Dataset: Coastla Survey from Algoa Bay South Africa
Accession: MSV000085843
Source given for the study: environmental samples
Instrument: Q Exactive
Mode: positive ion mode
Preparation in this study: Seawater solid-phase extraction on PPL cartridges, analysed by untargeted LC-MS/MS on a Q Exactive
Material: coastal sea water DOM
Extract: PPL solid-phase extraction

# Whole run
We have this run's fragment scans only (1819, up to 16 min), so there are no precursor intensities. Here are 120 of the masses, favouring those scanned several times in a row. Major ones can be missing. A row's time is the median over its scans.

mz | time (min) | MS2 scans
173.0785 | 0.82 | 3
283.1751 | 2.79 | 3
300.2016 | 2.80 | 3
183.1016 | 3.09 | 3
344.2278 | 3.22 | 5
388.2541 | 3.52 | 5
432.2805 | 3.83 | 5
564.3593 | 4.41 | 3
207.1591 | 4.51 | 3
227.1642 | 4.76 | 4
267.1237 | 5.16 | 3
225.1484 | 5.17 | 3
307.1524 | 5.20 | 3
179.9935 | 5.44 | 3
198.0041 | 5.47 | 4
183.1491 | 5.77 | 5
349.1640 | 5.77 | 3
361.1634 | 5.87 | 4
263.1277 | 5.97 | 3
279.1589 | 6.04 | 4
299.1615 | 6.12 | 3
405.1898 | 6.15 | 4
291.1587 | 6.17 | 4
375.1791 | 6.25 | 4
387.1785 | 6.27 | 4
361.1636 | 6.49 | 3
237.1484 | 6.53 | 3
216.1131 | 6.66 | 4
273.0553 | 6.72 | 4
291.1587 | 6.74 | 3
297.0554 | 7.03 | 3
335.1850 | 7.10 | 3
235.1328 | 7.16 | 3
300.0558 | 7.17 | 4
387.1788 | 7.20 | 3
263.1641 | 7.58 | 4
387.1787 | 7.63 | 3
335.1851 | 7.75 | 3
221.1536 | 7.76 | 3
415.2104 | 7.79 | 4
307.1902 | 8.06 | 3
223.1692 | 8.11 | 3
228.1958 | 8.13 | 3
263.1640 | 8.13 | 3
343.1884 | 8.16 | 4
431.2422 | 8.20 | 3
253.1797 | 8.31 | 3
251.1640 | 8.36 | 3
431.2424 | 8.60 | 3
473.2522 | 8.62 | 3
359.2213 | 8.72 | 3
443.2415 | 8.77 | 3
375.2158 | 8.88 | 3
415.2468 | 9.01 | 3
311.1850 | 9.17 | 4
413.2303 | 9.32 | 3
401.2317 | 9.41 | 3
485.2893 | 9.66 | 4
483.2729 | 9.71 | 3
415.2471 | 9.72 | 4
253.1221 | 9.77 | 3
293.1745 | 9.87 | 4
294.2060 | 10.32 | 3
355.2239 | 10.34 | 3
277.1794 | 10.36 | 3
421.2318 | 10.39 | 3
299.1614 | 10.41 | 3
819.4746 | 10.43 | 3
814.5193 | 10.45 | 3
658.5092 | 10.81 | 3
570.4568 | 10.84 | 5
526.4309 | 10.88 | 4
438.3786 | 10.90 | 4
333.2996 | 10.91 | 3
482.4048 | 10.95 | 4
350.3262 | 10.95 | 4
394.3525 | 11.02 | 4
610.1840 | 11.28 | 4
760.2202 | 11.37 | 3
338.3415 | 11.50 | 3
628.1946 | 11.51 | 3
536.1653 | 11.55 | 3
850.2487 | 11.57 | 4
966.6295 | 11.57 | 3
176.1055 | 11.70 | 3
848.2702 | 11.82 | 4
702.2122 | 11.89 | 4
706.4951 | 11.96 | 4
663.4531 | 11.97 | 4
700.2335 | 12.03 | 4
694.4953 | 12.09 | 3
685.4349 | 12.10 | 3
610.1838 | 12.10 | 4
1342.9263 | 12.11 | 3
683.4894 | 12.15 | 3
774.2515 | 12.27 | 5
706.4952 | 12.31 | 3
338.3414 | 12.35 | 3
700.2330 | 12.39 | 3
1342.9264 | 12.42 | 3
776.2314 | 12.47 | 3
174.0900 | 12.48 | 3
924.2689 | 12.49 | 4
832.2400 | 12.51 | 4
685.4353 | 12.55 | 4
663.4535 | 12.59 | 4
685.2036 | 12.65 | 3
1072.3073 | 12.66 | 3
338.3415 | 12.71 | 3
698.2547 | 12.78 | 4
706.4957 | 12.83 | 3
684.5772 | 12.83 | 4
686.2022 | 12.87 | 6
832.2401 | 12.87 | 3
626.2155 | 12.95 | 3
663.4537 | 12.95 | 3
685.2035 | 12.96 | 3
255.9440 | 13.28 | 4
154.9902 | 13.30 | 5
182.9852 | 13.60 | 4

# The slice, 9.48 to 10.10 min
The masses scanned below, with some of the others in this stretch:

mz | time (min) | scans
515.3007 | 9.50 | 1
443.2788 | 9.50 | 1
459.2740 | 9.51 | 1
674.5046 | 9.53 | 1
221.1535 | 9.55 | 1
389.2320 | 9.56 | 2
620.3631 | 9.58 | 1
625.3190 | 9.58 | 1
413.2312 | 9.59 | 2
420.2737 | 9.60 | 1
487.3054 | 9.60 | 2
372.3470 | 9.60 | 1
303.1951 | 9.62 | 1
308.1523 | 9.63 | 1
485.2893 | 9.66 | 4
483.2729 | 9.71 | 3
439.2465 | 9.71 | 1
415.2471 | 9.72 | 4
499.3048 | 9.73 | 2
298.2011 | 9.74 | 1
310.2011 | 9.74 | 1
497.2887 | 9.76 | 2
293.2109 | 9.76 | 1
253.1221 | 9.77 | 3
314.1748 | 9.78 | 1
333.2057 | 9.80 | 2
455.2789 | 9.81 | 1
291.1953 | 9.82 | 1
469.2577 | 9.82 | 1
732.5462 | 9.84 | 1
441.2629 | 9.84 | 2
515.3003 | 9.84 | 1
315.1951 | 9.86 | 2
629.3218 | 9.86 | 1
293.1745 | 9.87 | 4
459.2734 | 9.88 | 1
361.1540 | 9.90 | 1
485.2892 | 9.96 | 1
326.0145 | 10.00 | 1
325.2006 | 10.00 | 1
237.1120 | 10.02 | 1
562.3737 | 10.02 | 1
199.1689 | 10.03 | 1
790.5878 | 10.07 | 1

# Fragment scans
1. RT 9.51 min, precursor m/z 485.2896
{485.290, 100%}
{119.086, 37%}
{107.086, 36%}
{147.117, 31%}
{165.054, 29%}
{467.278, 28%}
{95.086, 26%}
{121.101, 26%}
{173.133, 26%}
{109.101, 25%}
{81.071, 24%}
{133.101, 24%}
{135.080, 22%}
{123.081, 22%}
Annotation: Composition C29H41O6+; not identified further. Estimated probability 0.93.
Peak assignments: 81.071 = C6H9+ | 95.086 = C7H11+ | 107.086 = C8H11+ | 109.101 = C8H13+ | 119.086 = C9H11+ | 123.081 = C8H11O+ | 147.117 = C11H15+ | 165.054 = C9H9O3+ | 173.133 = C13H17+ | 485.290 = precursor

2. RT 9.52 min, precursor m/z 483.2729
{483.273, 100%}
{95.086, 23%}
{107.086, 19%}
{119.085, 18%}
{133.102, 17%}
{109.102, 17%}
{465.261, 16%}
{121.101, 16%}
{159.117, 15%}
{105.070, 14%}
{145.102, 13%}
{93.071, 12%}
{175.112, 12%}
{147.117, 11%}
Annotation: Tentative composition C29H39O6+. Estimated probability 0.61.
Peak assignments: 93.071 = C7H9+ | 95.086 = C7H11+ | 105.070 = C8H9+ | 107.086 = C8H11+ | 109.102 = C8H13+ | 119.085 = C9H11+ | 147.117 = C11H15+ | 175.112 = C12H15O+ | 483.273 = precursor

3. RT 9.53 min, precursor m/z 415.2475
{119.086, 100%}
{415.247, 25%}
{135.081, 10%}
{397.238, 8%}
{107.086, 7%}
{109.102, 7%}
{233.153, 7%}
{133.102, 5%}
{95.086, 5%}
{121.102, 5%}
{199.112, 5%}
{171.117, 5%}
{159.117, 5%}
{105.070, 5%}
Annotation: Composition C25H35O5+; not identified further. Estimated probability 1.00.
Peak assignments: 95.086 = C7H11+ | 105.070 = C8H9+ | 107.086 = C8H11+ | 109.102 = C8H13+ | 119.086 = C9H11+ | 171.117 = C13H15+ | 199.112 = C14H15O+ | 233.153 = C15H21O2+ (loss of C10H14O3) | 397.238 = C25H33O4+ (loss of H2O) | 415.247 = precursor

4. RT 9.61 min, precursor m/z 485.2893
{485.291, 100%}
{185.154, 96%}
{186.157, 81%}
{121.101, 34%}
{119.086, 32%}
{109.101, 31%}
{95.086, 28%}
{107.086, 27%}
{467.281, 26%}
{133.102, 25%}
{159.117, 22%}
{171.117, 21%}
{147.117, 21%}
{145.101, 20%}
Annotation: Tentative composition C29H41O6+. Estimated probability 0.65.
Peak assignments: 95.086 = C7H11+ | 107.086 = C8H11+ | 109.101 = C8H13+ | 119.086 = C9H11+ | 147.117 = C11H15+ | 171.117 = C13H15+ | 185.154 = C11H21O2+ | 467.281 = C29H39O5+ (loss of H2O) | 485.291 = precursor

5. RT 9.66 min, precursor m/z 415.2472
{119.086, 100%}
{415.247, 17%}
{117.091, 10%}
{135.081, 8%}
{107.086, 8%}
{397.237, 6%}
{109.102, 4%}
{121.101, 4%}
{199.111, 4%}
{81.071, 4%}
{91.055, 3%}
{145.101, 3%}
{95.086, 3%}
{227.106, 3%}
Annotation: Composition C25H35O5+; not identified further. A better scan would help confirm this. Estimated probability 0.93.
Peak assignments: 107.086 = C8H11+ | 109.102 = C8H13+ | 117.091 = C6H13O2+ | 119.086 = C9H11+ | 415.247 = precursor

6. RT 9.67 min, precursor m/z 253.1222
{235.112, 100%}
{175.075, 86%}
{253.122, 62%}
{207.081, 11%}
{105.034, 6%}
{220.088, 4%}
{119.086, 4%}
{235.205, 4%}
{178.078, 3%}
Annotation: Likely formula C17H16O2 ([M+H]+, ion C17H17O2+). Estimated probability 0.99.
Peak assignments: 105.034 = C7H5O+ (loss of C10H12O) | 119.086 = C9H11+ (loss of C8H6O2) | 175.075 = C11H11O2+ (loss of C6H6) | 207.081 = C15H11O+ (loss of C2H6O) | 235.112 = C17H15O+ (loss of H2O) | 253.122 = precursor

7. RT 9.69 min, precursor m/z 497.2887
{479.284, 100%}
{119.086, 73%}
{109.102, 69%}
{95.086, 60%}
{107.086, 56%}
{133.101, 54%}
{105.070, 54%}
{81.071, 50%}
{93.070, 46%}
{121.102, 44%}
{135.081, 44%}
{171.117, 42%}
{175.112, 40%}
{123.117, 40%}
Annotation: By mass alone: 171.117 C13H15+, 123.117 C9H15+, 119.086 C9H11+, 109.102 C8H13+, 107.086 C8H11+, 105.070 C8H9+, 95.086 C7H11+, 93.070 C7H9+, 81.071 C6H9+.

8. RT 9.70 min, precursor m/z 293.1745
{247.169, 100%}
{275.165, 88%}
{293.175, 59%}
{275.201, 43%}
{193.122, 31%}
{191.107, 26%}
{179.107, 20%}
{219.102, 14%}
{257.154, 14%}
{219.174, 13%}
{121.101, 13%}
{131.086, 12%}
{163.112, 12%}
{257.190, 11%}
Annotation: Likely formula C17H24O4 ([M+H]+, ion C17H25O4+). Estimated probability 0.86.
Peak assignments: 131.086 = C10H11+ (loss of C7H14O4) | 163.112 = C11H15O+ (loss of C6H10O3) | 179.107 = C11H15O2+ (loss of C6H10O2) | 191.107 = C12H15O2+ (loss of C5H10O2) | 193.122 = C12H17O2+ (loss of C5H8O2) | 219.102 = C13H15O3+ (loss of C4H10O) | 219.174 = C15H23O+ (loss of C2H2O3) | 247.169 = C16H23O2+ (loss of CH2O2) | 257.154 = C17H21O2+ (loss of 2 H2O) | 275.165 = C17H23O3+ (loss of H2O) | 293.175 = precursor

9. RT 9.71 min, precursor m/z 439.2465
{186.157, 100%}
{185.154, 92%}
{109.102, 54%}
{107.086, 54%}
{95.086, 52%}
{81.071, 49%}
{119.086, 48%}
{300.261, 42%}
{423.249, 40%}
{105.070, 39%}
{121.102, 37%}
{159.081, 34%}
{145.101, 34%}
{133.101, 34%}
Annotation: By mass alone: 119.086 C9H11+, 109.102 C8H13+, 107.086 C8H11+, 105.070 C8H9+, 95.086 C7H11+.

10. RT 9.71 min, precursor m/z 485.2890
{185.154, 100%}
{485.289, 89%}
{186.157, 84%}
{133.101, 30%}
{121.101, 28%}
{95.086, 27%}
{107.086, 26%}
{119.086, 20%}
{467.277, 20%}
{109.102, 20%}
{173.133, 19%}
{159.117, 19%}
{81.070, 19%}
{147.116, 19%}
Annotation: Tentative composition C29H41O6+. Estimated probability 0.65.
Peak assignments: 81.070 = C6H9+ | 95.086 = C7H11+ | 107.086 = C8H11+ | 109.102 = C8H13+ | 119.086 = C9H11+ | 147.116 = C11H15+ | 173.133 = C13H17+ | 185.154 = C11H21O2+ | 485.289 = precursor

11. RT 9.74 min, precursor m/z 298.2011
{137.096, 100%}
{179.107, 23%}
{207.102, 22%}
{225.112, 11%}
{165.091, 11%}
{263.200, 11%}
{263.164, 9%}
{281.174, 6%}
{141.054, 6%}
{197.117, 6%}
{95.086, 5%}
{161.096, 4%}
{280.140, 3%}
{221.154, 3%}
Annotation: Likely formula C16H24O4 ([M+NH4]+, ion C16H28NO4+). Estimated probability 0.94.
Peak assignments: 95.086 = C7H11+ | 137.096 = C9H13O+ (loss of C7H15NO3) | 141.054 = C7H9O3+ (loss of C9H19NO) | 165.091 = C10H13O2+ (loss of C6H15NO2) | 179.107 = C11H15O2+ (loss of C5H13NO2) | 197.117 = C11H17O3+ (loss of C5H11NO) | 263.164 = C16H23O3+ (loss of H2O + NH3)

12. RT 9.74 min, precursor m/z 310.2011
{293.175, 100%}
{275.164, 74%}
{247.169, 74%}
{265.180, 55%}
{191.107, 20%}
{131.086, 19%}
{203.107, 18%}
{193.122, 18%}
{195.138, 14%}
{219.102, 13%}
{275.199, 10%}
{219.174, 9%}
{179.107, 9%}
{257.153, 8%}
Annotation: Composition C17H28NO4+; not identified further. Estimated probability 1.00.
Peak assignments: 131.086 = C10H11+ (loss of C7H17NO4) | 179.107 = C11H15O2+ (loss of C6H13NO2) | 191.107 = C12H15O2+ (loss of C5H13NO2) | 193.122 = C12H17O2+ (loss of C5H11NO2) | 195.138 = C12H19O2+ (loss of C5H9NO2) | 219.174 = C15H23O+ (loss of C2H5NO3) | 247.169 = C16H23O2+ (loss of CH5NO2) | 257.153 = C17H21O2+ (loss of 2 H2O + NH3) | 265.180 = C16H25O3+ (loss of CH3NO) | 275.164 = C17H23O3+ (loss of H2O + NH3) | 293.175 = C17H25O4+ (loss of NH3)

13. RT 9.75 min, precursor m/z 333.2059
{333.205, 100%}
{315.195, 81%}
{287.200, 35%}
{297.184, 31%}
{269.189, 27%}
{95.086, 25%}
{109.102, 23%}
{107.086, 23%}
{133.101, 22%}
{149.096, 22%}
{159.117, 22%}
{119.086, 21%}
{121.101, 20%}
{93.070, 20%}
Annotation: Precursor loses H2O to 315.195. By mass alone: 149.096 C10H13O+, 119.086 C9H11+, 109.102 C8H13+, 107.086 C8H11+, 95.086 C7H11+, 93.070 C7H9+.

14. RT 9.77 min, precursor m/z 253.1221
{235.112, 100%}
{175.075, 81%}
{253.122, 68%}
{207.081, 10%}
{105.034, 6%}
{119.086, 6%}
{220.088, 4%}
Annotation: Likely formula C17H16O2 ([M+H]+, ion C17H17O2+). Estimated probability 0.99.
Peak assignments: 105.034 = C7H5O+ (loss of C10H12O) | 119.086 = C9H11+ (loss of C8H6O2) | 175.075 = C11H11O2+ (loss of C6H6) | 207.081 = C15H11O+ (loss of C2H6O) | 235.112 = C17H15O+ (loss of H2O) | 253.122 = precursor

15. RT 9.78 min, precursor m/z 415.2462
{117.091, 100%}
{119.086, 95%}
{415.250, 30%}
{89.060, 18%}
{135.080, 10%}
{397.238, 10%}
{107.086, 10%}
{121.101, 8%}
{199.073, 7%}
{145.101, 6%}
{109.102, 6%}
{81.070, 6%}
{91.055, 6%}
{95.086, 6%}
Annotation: Tentative composition C25H35O5+. A better scan would help confirm this. Estimated probability 0.81.
Peak assignments: 81.070 = C6H9+ | 91.055 = C7H7+ | 95.086 = C7H11+ | 107.086 = C8H11+ | 109.102 = C8H13+ | 117.091 = C6H13O2+ | 119.086 = C9H11+ | 397.238 = C25H33O4+ (loss of H2O) | 415.250 = precursor

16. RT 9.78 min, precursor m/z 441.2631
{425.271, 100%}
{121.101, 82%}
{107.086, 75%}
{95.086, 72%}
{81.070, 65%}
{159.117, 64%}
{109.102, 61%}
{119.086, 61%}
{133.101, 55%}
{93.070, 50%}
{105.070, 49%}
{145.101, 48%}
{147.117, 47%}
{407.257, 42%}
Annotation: Composition C27H37O5+; not identified further. Estimated probability 0.98.
Peak assignments: 81.070 = C6H9+ | 93.070 = C7H9+ | 95.086 = C7H11+ | 105.070 = C8H9+ | 107.086 = C8H11+ | 109.102 = C8H13+ | 119.086 = C9H11+ | 147.117 = C11H15+

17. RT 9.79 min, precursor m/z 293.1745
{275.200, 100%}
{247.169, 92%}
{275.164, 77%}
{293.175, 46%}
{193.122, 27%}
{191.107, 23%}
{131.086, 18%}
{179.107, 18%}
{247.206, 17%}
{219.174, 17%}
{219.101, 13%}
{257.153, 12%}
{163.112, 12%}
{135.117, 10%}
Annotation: Likely formula C17H24O4 ([M+H]+, ion C17H25O4+). Estimated probability 0.85.
Peak assignments: 131.086 = C10H11+ (loss of C7H14O4) | 135.117 = C10H15+ (loss of C7H10O4) | 163.112 = C11H15O+ (loss of C6H10O3) | 179.107 = C11H15O2+ (loss of C6H10O2) | 191.107 = C12H15O2+ (loss of C5H10O2) | 193.122 = C12H17O2+ (loss of C5H8O2) | 219.101 = C13H15O3+ (loss of C4H10O) | 219.174 = C15H23O+ (loss of C2H2O3) | 247.169 = C16H23O2+ (loss of CH2O2) | 257.153 = C17H21O2+ (loss of 2 H2O) | 275.164 = C17H23O3+ (loss of H2O) | 293.175 = precursor

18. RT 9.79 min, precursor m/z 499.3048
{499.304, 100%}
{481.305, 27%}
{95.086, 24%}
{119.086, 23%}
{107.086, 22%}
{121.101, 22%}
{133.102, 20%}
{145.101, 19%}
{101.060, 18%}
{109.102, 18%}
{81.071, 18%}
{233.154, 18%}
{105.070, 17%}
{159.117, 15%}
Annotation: Tentative composition C30H43O6+. Estimated probability 0.62.
Peak assignments: 81.071 = C6H9+ | 95.086 = C7H11+ | 101.060 = C5H9O2+ | 105.070 = C8H9+ | 107.086 = C8H11+ | 109.102 = C8H13+ | 119.086 = C9H11+ | 233.154 = C15H21O2+ | 499.304 = precursor

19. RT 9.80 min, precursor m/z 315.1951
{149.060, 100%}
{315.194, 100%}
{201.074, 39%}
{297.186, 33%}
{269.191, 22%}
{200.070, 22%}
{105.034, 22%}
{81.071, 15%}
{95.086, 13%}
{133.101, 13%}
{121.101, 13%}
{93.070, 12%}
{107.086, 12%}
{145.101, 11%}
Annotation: Precursor loses H2O to 297.186, CH2O2 to 269.191. By mass alone: 107.086 C8H11+, 95.086 C7H11+, 93.070 C7H9+, 81.071 C6H9+.

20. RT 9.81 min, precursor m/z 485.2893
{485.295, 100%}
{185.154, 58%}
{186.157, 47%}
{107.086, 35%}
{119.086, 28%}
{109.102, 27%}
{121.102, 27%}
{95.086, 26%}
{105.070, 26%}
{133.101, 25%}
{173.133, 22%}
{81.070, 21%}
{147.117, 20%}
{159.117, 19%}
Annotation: By mass alone: 173.133 C13H17+, 147.117 C11H15+, 119.086 C9H11+, 109.102 C8H13+, 107.086 C8H11+, 105.070 C8H9+, 95.086 C7H11+, 81.070 C6H9+.

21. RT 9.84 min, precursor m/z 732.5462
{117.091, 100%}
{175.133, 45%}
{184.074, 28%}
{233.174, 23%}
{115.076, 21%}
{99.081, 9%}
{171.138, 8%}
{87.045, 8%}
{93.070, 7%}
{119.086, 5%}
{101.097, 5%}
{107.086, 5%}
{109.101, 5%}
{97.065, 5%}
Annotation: Tentatively PPG (12), CC(O)COC(C)COC(C)COC(C)COC(C)COC(C)COC(C)COC(C)COC(C)COC(C)COC(C)COC(C)CO (C36H74O13, [M+NH4]+). Estimated probability 0.66. Class: Organooxygen compounds.
Peak assignments: 87.045 = C4H7O2+ | 93.070 = C7H9+ | 97.065 = C6H9O+ | 99.081 = C6H11O+ | 101.097 = C6H13O+ | 107.086 = C8H11+ | 109.101 = C8H13+ | 115.076 = C6H11O2+ | 117.091 = C6H13O2+ | 119.086 = C9H11+ | 171.138 = C10H19O2+ | 175.133 = C9H19O3+
Chance of each structure for C36H74O13 [M+NH4]+: PPG (12), CC(O)COC(C)COC(C)COC(C)COC(C)COC(C)COC(C)COC(C)COC(C)COC(C)COC(C)COC(C)CO 66% | OCCCOCCCOCCCOCCCOCCCOCCCOCCCOCCCOCCCOCCCOCCCOCCCO 5% | something else 29%

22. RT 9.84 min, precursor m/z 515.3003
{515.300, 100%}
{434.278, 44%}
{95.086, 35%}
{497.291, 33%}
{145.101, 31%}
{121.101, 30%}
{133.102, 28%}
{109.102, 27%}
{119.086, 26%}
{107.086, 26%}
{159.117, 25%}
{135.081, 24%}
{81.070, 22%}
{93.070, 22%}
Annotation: Composition C30H43O7+; not identified further. Estimated probability 0.96.
Peak assignments: 81.070 = C6H9+ | 93.070 = C7H9+ | 95.086 = C7H11+ | 107.086 = C8H11+ | 109.102 = C8H13+ | 119.086 = C9H11+ | 497.291 = C30H41O6+ (loss of H2O) | 515.300 = precursor

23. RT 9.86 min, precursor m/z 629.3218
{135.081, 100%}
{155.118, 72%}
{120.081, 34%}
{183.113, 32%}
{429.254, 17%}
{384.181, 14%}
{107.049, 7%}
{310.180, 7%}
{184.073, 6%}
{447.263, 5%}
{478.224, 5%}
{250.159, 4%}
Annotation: By mass alone: 155.118 C8H15N2O+, 120.081 C8H10N+, 107.049 C7H7O+. Commonly read as 120.081 (phenylalanine immonium), though other structures fit. Ranked ion formulas (unconfirmed): C37H45N2O7+, score 0.27.

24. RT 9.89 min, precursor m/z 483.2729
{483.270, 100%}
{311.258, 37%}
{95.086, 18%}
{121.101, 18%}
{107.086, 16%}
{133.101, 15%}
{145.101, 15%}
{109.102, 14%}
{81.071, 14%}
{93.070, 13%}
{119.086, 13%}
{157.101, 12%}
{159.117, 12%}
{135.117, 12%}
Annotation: By mass alone: 135.117 C10H15+, 119.086 C9H11+, 109.102 C8H13+, 107.086 C8H11+, 95.086 C7H11+, 93.070 C7H9+, 81.071 C6H9+.

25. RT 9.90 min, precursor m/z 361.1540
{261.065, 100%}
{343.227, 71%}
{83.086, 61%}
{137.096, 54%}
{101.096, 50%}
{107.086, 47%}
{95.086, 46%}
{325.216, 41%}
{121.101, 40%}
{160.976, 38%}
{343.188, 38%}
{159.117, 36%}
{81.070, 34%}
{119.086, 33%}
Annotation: By mass alone: 137.096 C9H13O+, 119.086 C9H11+, 107.086 C8H11+, 101.096 C6H13O+, 95.086 C7H11+, 83.086 C6H11+, 81.070 C6H9+.

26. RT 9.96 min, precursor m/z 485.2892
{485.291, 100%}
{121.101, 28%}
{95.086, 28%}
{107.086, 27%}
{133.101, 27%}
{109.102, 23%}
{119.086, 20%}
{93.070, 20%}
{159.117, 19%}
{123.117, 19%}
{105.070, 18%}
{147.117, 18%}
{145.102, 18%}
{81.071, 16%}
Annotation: Composition C29H41O6+; not identified further. Estimated probability 0.98.
Peak assignments: 81.071 = C6H9+ | 93.070 = C7H9+ | 95.086 = C7H11+ | 105.070 = C8H9+ | 107.086 = C8H11+ | 109.102 = C8H13+ | 119.086 = C9H11+ | 123.117 = C9H15+ | 147.117 = C11H15+ | 485.291 = precursor

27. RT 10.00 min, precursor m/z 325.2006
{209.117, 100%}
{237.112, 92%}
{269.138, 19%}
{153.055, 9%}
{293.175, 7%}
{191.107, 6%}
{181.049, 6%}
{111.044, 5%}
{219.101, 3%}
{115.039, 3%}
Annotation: Likely formula C18H28O5 ([M+H]+, ion C18H29O5+). Estimated probability 0.84.
Peak assignments: 111.044 = C6H7O2+ | 153.055 = C8H9O3+ (loss of C10H20O2) | 181.049 = C9H9O4+ (loss of C9H20O) | 191.107 = C12H15O2+ (loss of C6H14O3) | 209.117 = C12H17O3+ (loss of C6H12O2) | 237.112 = C13H17O4+ (loss of C5H12O) | 269.138 = C14H21O5+ (loss of C4H8) | 293.175 = C17H25O4+ (loss of CH4O)

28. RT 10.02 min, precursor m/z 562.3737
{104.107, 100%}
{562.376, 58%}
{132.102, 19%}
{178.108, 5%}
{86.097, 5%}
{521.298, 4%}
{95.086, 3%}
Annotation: [M+H]+ of C32H51NO7; a weak lead is LDGCC 22:6, CCC=CCC=CCC=CCC=CCC=CCC=CCCC(=O)OCC(O)COC(OCC[N+](C)(C)C)C(=O)[O-] or something close to it. Estimated probability 0.65.
Peak assignments: 86.097 = C5H12N+ | 104.107 = C5H14NO+ | 132.102 = C6H14NO2+ | 178.108 = C7H16NO4+ | 562.376 = precursor

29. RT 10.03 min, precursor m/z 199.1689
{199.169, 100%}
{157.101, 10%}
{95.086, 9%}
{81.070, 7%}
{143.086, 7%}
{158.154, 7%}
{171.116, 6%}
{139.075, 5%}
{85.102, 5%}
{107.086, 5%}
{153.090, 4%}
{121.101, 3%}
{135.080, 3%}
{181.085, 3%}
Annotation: Likely formula C12H22O2 ([M+H]+, ion C12H23O2+).

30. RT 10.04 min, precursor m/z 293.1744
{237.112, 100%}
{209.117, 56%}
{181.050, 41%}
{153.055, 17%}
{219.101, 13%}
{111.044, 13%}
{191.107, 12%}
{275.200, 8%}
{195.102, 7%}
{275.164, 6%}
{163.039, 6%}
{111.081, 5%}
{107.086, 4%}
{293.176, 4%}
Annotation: Likely formula C17H24O4 ([M+H]+, ion C17H25O4+). Estimated probability 0.82.
Peak assignments: 107.086 = C8H11+ (loss of C9H14O4) | 111.044 = C6H7O2+ (loss of C11H18O2) | 111.081 = C7H11O+ (loss of C10H14O3) | 153.055 = C8H9O3+ (loss of C9H16O) | 163.039 = C9H7O3+ (loss of C8H18O) | 181.050 = C9H9O4+ (loss of C8H16) | 191.107 = C12H15O2+ (loss of C5H10O2) | 195.102 = C11H15O3+ (loss of C6H10O) | 209.117 = C12H17O3+ (loss of C5H8O) | 219.101 = C13H15O3+ (loss of C4H10O) | 237.112 = C13H17O4+ (loss of C4H8) | 275.164 = C17H23O3+ (loss of H2O) | 293.176 = precursor

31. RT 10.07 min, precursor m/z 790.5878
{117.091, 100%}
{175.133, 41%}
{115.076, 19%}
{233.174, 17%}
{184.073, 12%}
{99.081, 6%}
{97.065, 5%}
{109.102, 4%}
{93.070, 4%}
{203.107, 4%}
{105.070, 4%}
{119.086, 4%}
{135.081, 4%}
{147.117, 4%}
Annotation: Likely CC(O)COC(C)COC(C)COC(C)COC(C)COC(C)COC(C)COC(C)COC(C)COC(C)COC(C)COC(C)COC(C)CO (C39H80O14, [M+NH4]+). Estimated probability 0.74. Class: Organooxygen compounds.
Peak assignments: 93.070 = C7H9+ | 97.065 = C6H9O+ | 99.081 = C6H11O+ | 109.102 = C8H13+ | 115.076 = C6H11O2+ | 117.091 = C6H13O2+ | 175.133 = C9H19O3+ | 233.174 = C12H25O4+
Chance of each structure for C39H80O14 [M+NH4]+: CC(O)COC(C)COC(C)COC(C)COC(C)COC(C)COC(C)COC(C)COC(C)COC(C)COC(C)COC(C)COC(C)CO 74% | something else 26%

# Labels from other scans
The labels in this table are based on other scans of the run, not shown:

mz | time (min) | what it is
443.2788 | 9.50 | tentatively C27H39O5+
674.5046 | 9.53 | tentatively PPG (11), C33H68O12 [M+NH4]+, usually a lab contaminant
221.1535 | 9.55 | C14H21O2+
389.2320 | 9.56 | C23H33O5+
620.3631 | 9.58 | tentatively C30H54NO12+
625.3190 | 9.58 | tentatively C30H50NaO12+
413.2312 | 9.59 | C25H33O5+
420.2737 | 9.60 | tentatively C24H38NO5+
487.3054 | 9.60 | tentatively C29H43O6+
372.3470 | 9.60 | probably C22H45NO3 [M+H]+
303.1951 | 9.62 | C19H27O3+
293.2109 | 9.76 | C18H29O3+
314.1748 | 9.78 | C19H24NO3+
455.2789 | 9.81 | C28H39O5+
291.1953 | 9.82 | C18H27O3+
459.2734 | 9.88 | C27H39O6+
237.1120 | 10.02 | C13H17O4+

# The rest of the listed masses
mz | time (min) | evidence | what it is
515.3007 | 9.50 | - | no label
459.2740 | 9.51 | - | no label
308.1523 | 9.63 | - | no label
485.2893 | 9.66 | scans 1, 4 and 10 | C29H41O6+
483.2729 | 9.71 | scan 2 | tentatively C29H39O6+
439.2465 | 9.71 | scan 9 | no label
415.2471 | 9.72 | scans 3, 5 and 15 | C25H35O5+
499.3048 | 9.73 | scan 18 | tentatively C30H43O6+
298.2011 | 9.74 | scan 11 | probably C16H24O4 [M+NH4]+
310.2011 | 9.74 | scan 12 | C17H28NO4+
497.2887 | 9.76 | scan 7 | no label
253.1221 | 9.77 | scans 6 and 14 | probably C17H16O2 [M+H]+
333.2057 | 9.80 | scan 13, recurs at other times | no label (perhaps background, or a peak's tail)
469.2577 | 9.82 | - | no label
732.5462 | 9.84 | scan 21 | tentatively PPG (12), C36H74O13 [M+NH4]+, usually a lab contaminant
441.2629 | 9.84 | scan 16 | C27H37O5+
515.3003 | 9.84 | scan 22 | C30H43O7+
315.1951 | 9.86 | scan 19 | no label
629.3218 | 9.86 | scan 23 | no label
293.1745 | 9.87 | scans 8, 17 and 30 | probably C17H24O4 [M+H]+
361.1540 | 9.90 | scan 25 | no label
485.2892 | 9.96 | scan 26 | C29H41O6+
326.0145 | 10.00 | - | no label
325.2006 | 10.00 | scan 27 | probably C18H28O5 [M+H]+
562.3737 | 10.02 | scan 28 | tentatively LDGCC 22:6 or an isomer, C32H51NO7 [M+H]+
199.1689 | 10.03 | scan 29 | probably C12H22O2 [M+H]+
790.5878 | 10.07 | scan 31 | likely CC(O)COC(C)COC(C)COC(C)COC(C)COC(C)COC(C)COC(C)COC(C)COC(C)COC(C)COC(C)COC(C)CO, C39H80O14 [M+NH4]+, usually a lab contaminant